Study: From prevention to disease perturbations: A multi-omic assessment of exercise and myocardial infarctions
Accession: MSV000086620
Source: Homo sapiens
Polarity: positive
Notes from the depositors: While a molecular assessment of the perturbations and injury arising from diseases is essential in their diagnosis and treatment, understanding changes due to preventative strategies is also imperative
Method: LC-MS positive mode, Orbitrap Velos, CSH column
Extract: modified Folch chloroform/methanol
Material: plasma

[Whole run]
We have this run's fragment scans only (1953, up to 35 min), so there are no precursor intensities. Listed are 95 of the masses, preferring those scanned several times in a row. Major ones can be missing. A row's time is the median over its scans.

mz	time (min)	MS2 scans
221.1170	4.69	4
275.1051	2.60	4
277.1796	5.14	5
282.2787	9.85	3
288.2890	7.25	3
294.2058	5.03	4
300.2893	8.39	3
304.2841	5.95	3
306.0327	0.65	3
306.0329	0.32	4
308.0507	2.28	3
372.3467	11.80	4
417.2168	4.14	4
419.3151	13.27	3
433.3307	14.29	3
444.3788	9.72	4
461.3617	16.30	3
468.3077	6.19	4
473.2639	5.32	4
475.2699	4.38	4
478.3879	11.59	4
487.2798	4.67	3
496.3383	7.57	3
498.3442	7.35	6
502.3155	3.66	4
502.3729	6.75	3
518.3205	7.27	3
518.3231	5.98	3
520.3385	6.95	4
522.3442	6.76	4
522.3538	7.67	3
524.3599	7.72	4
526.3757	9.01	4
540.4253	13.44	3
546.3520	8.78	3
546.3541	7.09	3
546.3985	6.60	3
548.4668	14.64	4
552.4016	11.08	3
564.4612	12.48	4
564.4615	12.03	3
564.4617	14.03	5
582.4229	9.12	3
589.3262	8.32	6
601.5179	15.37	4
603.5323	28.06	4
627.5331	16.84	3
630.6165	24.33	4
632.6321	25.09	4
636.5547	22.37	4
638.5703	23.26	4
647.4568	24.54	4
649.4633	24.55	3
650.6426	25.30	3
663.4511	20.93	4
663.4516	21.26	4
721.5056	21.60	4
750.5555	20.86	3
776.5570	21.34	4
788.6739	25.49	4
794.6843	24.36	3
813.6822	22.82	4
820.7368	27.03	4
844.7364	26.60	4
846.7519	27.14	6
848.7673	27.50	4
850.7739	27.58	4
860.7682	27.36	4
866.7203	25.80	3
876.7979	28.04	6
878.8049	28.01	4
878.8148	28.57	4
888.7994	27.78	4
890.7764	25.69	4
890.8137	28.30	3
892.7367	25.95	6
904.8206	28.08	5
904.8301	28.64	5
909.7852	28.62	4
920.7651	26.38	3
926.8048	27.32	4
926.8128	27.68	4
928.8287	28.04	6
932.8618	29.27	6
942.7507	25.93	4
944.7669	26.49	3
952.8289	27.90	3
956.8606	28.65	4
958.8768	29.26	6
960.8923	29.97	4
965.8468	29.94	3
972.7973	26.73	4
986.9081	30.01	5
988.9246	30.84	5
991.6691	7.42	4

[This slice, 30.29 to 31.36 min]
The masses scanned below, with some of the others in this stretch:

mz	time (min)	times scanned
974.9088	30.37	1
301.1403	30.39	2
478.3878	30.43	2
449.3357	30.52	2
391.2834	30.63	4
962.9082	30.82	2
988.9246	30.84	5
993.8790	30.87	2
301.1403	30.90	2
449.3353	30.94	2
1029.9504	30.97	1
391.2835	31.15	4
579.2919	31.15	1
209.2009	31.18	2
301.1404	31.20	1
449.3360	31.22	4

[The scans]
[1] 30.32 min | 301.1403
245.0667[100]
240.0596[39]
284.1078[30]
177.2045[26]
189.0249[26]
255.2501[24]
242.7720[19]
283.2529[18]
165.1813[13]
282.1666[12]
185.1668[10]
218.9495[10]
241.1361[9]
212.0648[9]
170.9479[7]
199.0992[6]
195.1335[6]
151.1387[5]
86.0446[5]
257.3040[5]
Tentative composition C16H22NaO4+. This scan alone may not settle the call.

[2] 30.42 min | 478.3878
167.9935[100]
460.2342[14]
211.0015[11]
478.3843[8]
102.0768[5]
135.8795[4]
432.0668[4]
Tentative composition C29H52NO4+. This scan alone may not settle the call. Some main peaks are unassigned, so the spectrum may be mixed.

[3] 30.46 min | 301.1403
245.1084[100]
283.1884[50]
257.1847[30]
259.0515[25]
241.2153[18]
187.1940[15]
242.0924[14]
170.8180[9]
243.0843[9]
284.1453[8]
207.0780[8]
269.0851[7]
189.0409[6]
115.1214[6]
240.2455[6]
Tentative composition C16H22NaO4+. This scan alone may not settle the call.

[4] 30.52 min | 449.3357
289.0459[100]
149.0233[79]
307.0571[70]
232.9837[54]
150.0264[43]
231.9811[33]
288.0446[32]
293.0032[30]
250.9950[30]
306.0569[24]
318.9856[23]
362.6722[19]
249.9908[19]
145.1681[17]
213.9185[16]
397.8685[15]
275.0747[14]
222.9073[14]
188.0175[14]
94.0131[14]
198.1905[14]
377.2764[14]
Tentative composition C26H45N2O4+. This scan alone may not settle the call.

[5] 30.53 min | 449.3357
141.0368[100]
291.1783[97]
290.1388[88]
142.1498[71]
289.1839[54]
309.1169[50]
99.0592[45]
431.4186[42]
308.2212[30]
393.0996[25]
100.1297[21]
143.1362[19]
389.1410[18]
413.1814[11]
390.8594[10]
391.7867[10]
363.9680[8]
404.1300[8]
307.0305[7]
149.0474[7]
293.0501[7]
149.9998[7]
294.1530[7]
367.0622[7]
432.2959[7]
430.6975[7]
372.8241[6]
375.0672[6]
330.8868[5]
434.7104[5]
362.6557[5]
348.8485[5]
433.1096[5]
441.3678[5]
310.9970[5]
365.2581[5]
Tentative composition C26H45N2O4+. This scan alone may not settle the call. Some main peaks are unassigned, so the spectrum may be mixed.

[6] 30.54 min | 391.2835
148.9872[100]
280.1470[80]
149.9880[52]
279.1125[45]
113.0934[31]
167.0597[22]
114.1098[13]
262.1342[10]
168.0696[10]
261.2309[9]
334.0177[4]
Tentative composition C24H39O4+. This scan alone may not settle the call. Some main peaks are unassigned, so the spectrum may be mixed.

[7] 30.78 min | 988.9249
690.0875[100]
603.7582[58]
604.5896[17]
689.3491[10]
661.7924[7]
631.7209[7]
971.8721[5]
Tentative composition C63H122NO6+. Some main peaks are unassigned, so the spectrum may be mixed.

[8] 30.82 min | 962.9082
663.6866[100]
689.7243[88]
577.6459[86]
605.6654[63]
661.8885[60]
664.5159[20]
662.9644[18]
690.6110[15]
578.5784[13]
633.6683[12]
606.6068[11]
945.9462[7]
Tentative composition C61H120NO6+.

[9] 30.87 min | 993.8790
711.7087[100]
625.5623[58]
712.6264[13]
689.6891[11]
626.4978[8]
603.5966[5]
The ion is C63H118NaO6+. This scan alone may not settle the call. Some main peaks are unassigned, so the spectrum may be mixed.

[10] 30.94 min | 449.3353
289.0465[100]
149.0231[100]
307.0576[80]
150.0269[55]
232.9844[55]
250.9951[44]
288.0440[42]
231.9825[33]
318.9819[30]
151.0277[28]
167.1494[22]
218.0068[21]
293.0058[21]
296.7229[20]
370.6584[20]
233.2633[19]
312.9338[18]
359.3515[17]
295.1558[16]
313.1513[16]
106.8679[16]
Tentative composition C26H45N2O4+. This scan alone may not settle the call.

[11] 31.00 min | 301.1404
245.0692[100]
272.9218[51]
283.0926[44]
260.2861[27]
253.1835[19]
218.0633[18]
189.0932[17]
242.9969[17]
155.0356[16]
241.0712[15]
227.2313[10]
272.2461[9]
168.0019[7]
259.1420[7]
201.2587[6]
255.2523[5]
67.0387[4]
Tentative composition C16H22NaO4+. This scan alone may not settle the call.

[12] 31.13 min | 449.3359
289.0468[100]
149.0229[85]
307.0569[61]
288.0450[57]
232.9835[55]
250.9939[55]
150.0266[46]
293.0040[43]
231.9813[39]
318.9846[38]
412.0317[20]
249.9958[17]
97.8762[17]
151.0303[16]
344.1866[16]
Tentative composition C26H45N2O4+. This scan alone may not settle the call.

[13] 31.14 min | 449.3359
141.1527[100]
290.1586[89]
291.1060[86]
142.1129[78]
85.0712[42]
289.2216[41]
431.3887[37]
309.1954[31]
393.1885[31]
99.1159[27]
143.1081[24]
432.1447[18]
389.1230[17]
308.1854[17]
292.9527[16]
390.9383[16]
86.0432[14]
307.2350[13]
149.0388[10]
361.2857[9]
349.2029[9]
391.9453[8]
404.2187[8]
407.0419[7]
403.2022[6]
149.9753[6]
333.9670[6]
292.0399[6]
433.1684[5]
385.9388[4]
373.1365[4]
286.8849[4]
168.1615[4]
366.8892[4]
Tentative composition C26H45N2O4+. This scan alone may not settle the call. Some main peaks are unassigned, so the spectrum may be mixed.

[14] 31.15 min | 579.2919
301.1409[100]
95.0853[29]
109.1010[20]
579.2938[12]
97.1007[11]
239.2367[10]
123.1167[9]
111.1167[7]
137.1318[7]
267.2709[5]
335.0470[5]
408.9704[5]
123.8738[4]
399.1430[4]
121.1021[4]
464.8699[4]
Tentative composition C32H44NaO8+.
Fragment ions: m/z 95.0853 C7H11+; m/z 97.1007 C7H13+; m/z 109.1010 C8H13+; m/z 111.1167 C8H15+; m/z 123.1167 C9H15+; m/z 137.1318 C10H17+; m/z 239.2367 C16H31O+; m/z 301.1409 C16H22NaO4+; m/z 579.2938 C32H44NaO8+ (precursor)

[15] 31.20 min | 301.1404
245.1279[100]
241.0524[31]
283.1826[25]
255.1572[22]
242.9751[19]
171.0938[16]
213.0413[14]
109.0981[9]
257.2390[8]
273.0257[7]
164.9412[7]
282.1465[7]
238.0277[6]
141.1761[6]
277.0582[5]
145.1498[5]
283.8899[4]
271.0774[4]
Tentative composition C16H22NaO4+. This scan alone may not settle the call.

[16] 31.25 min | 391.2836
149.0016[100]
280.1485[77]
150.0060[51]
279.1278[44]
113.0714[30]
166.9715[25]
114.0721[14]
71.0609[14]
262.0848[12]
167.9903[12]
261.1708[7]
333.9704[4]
Tentative composition C24H39O4+. This scan alone may not settle the call. Some main peaks are unassigned, so the spectrum may be mixed.

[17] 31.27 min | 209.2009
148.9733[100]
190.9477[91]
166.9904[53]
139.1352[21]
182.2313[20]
Reads as siloxane background ion. This scan alone may not settle the call.

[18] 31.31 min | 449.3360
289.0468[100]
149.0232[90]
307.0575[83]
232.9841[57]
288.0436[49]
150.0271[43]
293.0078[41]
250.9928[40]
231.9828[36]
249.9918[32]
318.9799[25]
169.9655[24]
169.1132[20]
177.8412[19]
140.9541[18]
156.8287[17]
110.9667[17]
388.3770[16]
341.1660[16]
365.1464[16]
Tentative composition C26H45N2O4+. This scan alone may not settle the call.

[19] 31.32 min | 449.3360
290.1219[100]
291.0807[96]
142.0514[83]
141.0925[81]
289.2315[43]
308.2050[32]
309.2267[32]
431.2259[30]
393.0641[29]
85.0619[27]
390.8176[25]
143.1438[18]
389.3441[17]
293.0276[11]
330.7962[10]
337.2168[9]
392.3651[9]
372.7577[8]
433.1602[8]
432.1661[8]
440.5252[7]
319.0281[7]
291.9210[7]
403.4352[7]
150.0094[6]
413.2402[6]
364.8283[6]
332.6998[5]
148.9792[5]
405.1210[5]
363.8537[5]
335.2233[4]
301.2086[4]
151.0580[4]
Tentative composition C26H45N2O4+. This scan alone may not settle the call. Some main peaks are unassigned, so the spectrum may be mixed.

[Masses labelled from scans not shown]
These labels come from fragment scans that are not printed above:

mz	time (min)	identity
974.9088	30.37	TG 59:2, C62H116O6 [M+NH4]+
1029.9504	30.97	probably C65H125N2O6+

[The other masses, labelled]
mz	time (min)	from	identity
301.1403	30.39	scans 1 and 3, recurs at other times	tentatively C16H22NaO4+ (perhaps background, or a peak's tail)
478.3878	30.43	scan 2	tentatively C29H52NO4+ (the spectrum may be mixed)
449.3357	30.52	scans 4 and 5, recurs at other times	tentatively C26H45N2O4+ (perhaps background, or a peak's tail)
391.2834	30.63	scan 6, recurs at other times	tentatively C24H39O4+ (the spectrum may be mixed) (perhaps background, or a peak's tail)
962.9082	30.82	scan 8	tentatively C61H120NO6+
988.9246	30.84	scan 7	tentatively C63H122NO6+ (the spectrum may be mixed)
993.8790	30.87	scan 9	probably C63H118NaO6+ (the spectrum may be mixed)
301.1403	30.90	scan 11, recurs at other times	tentatively C16H22NaO4+ (perhaps background, or a peak's tail)
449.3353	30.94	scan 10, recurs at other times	tentatively C26H45N2O4+ (perhaps background, or a peak's tail)
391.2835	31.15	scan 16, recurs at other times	tentatively C24H39O4+ (the spectrum may be mixed) (perhaps background, or a peak's tail)
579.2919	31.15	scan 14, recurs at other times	tentatively C32H44NaO8+ (perhaps background, or a peak's tail)
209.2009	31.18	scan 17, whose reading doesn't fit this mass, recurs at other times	unknown (perhaps background, or a peak's tail)
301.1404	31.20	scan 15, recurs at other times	tentatively C16H22NaO4+ (perhaps background, or a peak's tail)
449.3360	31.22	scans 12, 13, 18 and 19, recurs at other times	tentatively C26H45N2O4+ (perhaps background, or a peak's tail)